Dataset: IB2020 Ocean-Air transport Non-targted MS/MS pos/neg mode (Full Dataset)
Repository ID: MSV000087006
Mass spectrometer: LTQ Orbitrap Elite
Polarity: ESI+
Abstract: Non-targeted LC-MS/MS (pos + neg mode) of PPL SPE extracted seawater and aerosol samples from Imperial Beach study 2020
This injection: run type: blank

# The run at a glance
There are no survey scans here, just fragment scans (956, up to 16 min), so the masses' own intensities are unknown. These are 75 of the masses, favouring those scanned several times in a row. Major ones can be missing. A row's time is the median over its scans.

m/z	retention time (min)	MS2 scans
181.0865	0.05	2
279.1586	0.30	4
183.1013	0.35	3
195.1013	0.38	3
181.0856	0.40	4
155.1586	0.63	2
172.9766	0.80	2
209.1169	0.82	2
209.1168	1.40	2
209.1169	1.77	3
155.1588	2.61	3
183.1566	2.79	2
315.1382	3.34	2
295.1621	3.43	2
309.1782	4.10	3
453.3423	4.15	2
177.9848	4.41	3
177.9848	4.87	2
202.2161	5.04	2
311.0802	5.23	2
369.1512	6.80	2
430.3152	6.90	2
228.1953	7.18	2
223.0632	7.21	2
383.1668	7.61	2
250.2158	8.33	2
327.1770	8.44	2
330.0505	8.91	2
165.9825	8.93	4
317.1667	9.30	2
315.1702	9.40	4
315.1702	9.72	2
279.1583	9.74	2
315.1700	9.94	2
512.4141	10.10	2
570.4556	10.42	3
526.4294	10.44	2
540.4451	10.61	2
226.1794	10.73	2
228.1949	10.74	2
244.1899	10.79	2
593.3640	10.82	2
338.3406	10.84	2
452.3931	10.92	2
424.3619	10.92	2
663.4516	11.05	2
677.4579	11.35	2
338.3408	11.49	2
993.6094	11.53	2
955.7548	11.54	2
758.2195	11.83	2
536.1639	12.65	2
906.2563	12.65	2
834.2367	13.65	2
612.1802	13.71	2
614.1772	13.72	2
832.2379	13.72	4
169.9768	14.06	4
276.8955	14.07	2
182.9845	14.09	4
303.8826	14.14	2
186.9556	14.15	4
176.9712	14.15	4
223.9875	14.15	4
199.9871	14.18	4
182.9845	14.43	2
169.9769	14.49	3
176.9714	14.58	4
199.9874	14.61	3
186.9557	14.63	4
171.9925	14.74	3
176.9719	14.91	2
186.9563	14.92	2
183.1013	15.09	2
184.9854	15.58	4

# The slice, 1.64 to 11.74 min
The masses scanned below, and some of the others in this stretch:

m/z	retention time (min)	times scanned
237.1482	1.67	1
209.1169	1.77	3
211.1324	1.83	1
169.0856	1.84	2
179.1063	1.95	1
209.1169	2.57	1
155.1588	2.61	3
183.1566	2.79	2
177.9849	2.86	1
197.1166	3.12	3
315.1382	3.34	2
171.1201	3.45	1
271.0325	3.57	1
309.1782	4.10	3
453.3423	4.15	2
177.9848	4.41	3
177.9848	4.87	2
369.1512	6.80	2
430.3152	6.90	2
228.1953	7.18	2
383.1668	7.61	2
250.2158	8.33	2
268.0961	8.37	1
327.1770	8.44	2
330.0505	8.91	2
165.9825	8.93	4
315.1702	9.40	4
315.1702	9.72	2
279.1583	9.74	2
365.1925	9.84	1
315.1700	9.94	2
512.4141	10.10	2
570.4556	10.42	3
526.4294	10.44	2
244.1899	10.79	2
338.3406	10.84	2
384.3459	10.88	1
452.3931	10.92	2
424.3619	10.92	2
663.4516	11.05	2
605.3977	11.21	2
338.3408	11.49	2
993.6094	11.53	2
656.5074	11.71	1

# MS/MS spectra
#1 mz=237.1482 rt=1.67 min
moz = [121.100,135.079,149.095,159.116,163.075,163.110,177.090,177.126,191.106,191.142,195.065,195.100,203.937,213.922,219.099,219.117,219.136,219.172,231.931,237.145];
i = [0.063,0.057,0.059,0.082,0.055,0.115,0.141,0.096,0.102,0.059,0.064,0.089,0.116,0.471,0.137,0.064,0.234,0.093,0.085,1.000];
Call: Composition C14H21O3+; not identified further.
Assigned peaks:
m/z 121.100 C9H13+ loss of C5H8O3
m/z 149.095 C10H13O+ loss of C4H8O2
m/z 159.116 C12H15+ loss of C2H6O3
m/z 163.075 C10H11O2+ loss of C4H10O
m/z 163.110 C11H15O+ loss of C3H6O2
m/z 177.090 C11H13O2+ loss of C3H8O
m/z 177.126 C12H17O+ loss of C2H4O2
m/z 191.106 C12H15O2+ loss of C2H6O
m/z 191.142 C13H19O+ loss of CH2O2
m/z 195.100 C11H15O3+ loss of C3H6
m/z 219.136 C14H19O2+ loss of H2O
m/z 237.145 C14H21O3+ (precursor)

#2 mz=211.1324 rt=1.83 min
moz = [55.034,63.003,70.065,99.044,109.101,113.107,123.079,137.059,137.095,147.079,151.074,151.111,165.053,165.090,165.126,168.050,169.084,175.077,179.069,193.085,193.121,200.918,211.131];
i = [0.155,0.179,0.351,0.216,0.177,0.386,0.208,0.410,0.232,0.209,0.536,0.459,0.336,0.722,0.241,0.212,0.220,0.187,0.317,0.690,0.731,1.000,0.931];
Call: Mass differences fit H2O to 193.121, CH2O2 to 165.126, C2H6O to 165.090, C2H4O2 to 151.111. Fragments with one fitting formula: 109.101 C8H13+, 99.044 C5H7O2+.

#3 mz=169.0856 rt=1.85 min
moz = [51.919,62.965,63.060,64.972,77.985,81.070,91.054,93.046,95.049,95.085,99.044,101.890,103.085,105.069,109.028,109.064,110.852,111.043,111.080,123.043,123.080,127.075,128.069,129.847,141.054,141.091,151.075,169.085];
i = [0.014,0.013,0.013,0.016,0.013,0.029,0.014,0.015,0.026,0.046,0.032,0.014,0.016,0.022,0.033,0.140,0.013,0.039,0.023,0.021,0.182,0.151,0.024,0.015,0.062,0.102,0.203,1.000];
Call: Likely formula C9H12O3 ([M+H]+, ion C9H13O3+).
Assigned peaks:
m/z 81.070 C6H9+ loss of C3H4O3
m/z 91.054 C7H7+ loss of C2H6O3
m/z 95.049 C6H7O+ loss of C3H6O2
m/z 95.085 C7H11+ loss of C2H2O3
m/z 99.044 C5H7O2+ loss of C4H6O
m/z 105.069 C8H9+ loss of CH2O2 + H2O
m/z 109.028 C6H5O2+ loss of C3H8O
m/z 109.064 C7H9O+ loss of C2H4O2
m/z 111.043 C6H7O2+ loss of C3H6O
m/z 111.080 C7H11O+ loss of C2H2O2
m/z 123.043 C7H7O2+ loss of C2H6O
m/z 123.080 C8H11O+ loss of CH2O2
m/z 127.075 C7H11O2+ loss of C2H2O
m/z 141.054 C7H9O3+ loss of C2H4
m/z 141.091 C8H13O2+ loss of CO
m/z 151.075 C9H11O2+ loss of H2O
m/z 169.085 C9H13O3+ (precursor)
Candidates for C9H12O3 [M+H]+, with the chance of each:
3-methyl-2-(3-oxobutyl)-2H-furan-5-one, CC(=O)CCC1OC(=O)C=C1C 0.13
3,5-dimethyl-5-(2-oxopropyl)furan-2-one, CC(=O)CC1(C)C=C(C)C(=O)O1 0.04
8-oxaspiro[4.5]decane-7,9-dione, O=C1CC2(CCCC2)CC(=O)O1 0.03
not listed 0.80

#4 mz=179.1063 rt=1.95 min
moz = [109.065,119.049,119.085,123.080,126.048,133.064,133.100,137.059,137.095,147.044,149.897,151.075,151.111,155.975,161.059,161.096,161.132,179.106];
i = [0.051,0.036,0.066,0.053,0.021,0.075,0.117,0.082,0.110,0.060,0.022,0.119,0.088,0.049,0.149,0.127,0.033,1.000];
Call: Composition C11H15O2+; not identified further.
Assigned peaks:
m/z 109.065 C7H9O+ loss of C4H6O
m/z 119.049 C8H7O+ loss of C3H8O
m/z 119.085 C9H11+ loss of C2H4O2
m/z 123.080 C8H11O+ loss of C3H4O
m/z 133.064 C9H9O+ loss of C2H6O
m/z 133.100 C10H13+ loss of CH2O2
m/z 137.059 C8H9O2+ loss of C3H6
m/z 137.095 C9H13O+ loss of C2H2O
m/z 151.075 C9H11O2+ loss of C2H4
m/z 151.111 C10H15O+ loss of CO
m/z 161.096 C11H13O+ loss of H2O
m/z 179.106 C11H15O2+ (precursor)

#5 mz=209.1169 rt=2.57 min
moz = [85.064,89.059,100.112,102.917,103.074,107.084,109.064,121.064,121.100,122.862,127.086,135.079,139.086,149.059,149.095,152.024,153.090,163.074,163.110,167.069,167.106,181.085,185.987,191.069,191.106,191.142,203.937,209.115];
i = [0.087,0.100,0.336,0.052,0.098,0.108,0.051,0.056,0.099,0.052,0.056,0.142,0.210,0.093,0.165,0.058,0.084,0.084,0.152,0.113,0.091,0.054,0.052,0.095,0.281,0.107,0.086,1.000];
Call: Tentative composition C12H17O3+.
Assigned peaks:
m/z 85.064 C5H9O+ loss of C7H8O2
m/z 103.074 C5H11O2+ loss of C7H6O
m/z 107.084 C8H11+ loss of C4H6O3
m/z 109.064 C7H9O+ loss of C5H8O2
m/z 121.064 C8H9O+ loss of C4H8O2
m/z 121.100 C9H13+ loss of C3H4O3
m/z 135.079 C9H11O+ loss of C3H6O2
m/z 149.059 C9H9O2+ loss of C3H8O
m/z 149.095 C10H13O+ loss of C2H4O2
m/z 153.090 C9H13O2+ loss of C3H4O
m/z 163.074 C10H11O2+ loss of C2H6O
m/z 163.110 C11H15O+ loss of CH2O2
m/z 167.069 C9H11O3+ loss of C3H6
m/z 167.106 C10H15O2+ loss of C2H2O
m/z 181.085 C10H13O3+ loss of C2H4
m/z 191.106 C12H15O2+ loss of H2O
m/z 209.115 C12H17O3+ (precursor)

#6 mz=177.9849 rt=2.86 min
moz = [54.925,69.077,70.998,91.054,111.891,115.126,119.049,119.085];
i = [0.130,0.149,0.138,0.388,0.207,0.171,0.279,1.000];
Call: Unknown.

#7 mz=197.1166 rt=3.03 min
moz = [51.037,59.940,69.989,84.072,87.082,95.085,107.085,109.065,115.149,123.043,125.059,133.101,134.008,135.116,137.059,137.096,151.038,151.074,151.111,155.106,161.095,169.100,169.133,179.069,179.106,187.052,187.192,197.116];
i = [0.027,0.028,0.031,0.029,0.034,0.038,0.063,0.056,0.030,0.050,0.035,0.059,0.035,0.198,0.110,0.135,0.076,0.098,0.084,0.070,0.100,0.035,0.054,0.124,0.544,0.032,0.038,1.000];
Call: [M+H]+ of C11H16O3; a weak lead is Loliolide, CC1(C)CC(O)CC2(C)OC(=O)C=C12 or something close to it.
Assigned peaks:
m/z 95.085 C7H11+ loss of C4H6O3
m/z 107.085 C8H11+ loss of C3H6O3
m/z 109.065 C7H9O+ loss of C4H8O2
m/z 123.043 C7H7O2+ loss of C4H10O
m/z 125.059 C7H9O2+ loss of C4H8O
m/z 133.101 C10H13+ loss of CH2O2 + H2O
m/z 135.116 C10H15+ loss of CH2O3
m/z 137.059 C8H9O2+ loss of C3H8O
m/z 137.096 C9H13O+ loss of C2H4O2
m/z 151.074 C9H11O2+ loss of C2H6O
m/z 151.111 C10H15O+ loss of CH2O2
m/z 155.106 C9H15O2+ loss of C2H2O
m/z 161.095 C11H13O+ loss of 2 H2O
m/z 179.106 C11H15O2+ loss of H2O
m/z 197.116 C11H17O3+ (precursor)
Candidates for C11H16O3 [M+H]+, with the chance of each:
Loliolide, CC1(C)CC(O)CC2(C)OC(=O)C=C12 0.24
not listed 0.76

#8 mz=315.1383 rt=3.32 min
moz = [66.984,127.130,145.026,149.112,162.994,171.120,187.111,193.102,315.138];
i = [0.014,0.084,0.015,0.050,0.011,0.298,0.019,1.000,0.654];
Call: Formula candidates: C17H24NaO2S+ 0.10.

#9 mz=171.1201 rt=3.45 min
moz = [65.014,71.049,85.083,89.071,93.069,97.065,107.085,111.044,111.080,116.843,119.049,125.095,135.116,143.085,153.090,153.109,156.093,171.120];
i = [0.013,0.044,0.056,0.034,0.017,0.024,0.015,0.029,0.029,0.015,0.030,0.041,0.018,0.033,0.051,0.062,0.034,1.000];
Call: Tentative composition C9H16NO2+. The selected precursor is its M+1 isotope peak.

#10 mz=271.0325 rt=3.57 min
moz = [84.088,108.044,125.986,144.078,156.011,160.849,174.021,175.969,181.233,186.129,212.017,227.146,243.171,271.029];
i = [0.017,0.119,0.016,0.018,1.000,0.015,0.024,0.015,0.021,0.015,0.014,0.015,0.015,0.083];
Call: Tentatively sulfamethizole, Cc1nnc(NS(=O)(=O)c2ccc(N)cc2)s1 (C9H10N4O2S2, [M+H]+).
Assigned peaks:
m/z 108.044 C6H6NO+ loss of C3H5N3OS2
m/z 156.011 C6H6NO2S+ loss of C3H5N3S
m/z 271.029 C9H11N4O2S2+ (precursor)
Candidates for C9H10N4O2S2 [M+H]+, with the chance of each:
sulfamethizole, Cc1nnc(NS(=O)(=O)c2ccc(N)cc2)s1 0.67
not listed 0.33

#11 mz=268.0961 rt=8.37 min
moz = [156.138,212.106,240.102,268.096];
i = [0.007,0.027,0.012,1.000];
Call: Composition C16H14NO3+; not identified further.
Assigned peaks:
m/z 212.106 C14H14NO+ loss of C2O2
m/z 240.102 C15H14NO2+ loss of CO
m/z 268.096 C16H14NO3+ (precursor)

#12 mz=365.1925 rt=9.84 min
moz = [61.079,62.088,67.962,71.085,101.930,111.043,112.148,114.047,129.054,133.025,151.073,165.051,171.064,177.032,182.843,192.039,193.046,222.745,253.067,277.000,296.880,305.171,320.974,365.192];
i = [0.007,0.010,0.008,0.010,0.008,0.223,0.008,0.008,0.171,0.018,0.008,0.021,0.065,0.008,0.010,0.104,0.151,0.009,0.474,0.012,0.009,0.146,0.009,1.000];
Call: Likely formula C18H30O6 ([M+Na]+, ion C18H30NaO6+).
Assigned peaks:
m/z 111.043 C6H7O2+
m/z 129.054 C6H9O3+
m/z 165.051 C7H10NaO3+
m/z 171.064 C8H11O4+ loss of C10H19NaO2
m/z 192.039 C8H9NaO4+•
m/z 193.046 C8H10NaO4+ loss of C10H20O2
m/z 253.067 C10H14NaO6+ loss of C8H16
m/z 305.171 C16H26NaO4+ loss of C2H4O2
m/z 365.192 C18H30NaO6+ (precursor)

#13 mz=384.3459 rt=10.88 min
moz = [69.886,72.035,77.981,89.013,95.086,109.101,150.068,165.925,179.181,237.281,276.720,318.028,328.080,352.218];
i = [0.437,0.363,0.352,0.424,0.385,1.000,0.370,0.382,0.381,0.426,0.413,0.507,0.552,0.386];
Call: Tentative composition C23H46NO3+.

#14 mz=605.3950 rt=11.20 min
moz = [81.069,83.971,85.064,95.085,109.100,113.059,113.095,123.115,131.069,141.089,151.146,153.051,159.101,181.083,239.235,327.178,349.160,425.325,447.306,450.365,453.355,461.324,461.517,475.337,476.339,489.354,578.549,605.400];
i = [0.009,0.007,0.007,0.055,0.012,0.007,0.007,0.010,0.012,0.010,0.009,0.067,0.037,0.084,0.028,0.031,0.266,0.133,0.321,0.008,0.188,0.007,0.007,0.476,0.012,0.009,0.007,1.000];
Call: Tentative composition C33H58NaO8+.
Assigned peaks:
m/z 95.085 C7H11+
m/z 153.051 C6H10NaO3+
m/z 159.101 C8H15O3+
m/z 181.083 C8H14NaO3+
m/z 239.235 C16H31O+
m/z 349.160 C17H26NaO6+
m/z 605.400 C33H58NaO8+ (precursor)

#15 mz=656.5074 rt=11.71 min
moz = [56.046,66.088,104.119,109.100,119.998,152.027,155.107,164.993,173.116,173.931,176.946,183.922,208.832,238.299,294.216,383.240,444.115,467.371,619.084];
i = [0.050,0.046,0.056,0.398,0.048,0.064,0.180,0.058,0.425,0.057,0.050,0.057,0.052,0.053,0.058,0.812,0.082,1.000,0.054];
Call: Tentative composition C37H70NO8+.
Assigned peaks:
m/z 109.100 C8H13+
m/z 173.116 C9H17O3+
m/z 383.240 C21H35O6+
m/z 467.371 C28H51O5+ loss of C9H19NO3

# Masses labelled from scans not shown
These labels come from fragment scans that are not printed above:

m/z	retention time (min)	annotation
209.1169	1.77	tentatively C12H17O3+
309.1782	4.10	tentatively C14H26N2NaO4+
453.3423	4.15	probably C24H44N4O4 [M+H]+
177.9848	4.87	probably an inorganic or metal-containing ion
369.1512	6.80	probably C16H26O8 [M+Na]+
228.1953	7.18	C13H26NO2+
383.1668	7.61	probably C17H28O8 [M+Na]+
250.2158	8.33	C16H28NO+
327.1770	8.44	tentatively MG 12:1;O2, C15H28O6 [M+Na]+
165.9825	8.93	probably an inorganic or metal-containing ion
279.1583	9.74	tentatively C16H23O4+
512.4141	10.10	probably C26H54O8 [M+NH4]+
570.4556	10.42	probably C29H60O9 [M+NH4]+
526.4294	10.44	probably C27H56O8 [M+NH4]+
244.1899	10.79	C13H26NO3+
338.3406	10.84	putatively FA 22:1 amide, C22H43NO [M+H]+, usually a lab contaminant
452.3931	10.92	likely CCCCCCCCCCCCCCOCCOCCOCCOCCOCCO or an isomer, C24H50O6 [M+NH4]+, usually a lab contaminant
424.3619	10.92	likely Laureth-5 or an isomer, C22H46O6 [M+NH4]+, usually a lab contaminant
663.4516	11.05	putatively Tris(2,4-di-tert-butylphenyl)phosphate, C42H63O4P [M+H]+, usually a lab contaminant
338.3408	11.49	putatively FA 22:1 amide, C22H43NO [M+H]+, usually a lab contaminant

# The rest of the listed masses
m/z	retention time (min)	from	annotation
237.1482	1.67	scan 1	C14H21O3+
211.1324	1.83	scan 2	unlabelled
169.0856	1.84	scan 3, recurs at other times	probably C9H12O3 [M+H]+ (perhaps background, or a peak's tail)
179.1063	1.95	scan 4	C11H15O2+
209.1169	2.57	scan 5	tentatively C12H17O3+
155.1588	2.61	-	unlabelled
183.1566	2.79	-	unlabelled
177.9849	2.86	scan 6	unlabelled
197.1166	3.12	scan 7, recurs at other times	tentatively Loliolide or an isomer, C11H16O3 [M+H]+ (perhaps background, or a peak's tail)
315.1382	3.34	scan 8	unlabelled
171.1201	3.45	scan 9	perhaps an isotope peak of C9H16NO2+
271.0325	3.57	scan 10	tentatively sulfamethizole, C9H10N4O2S2 [M+H]+, often an added standard
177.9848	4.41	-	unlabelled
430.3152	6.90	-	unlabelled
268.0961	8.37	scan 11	C16H14NO3+
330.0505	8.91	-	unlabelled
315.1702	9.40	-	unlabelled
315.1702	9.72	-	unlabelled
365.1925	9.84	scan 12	probably C18H30O6 [M+Na]+
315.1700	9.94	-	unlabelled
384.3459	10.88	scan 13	tentatively C23H46NO3+
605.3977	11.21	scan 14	tentatively C33H58NaO8+
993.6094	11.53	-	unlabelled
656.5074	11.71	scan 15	tentatively C37H70NO8+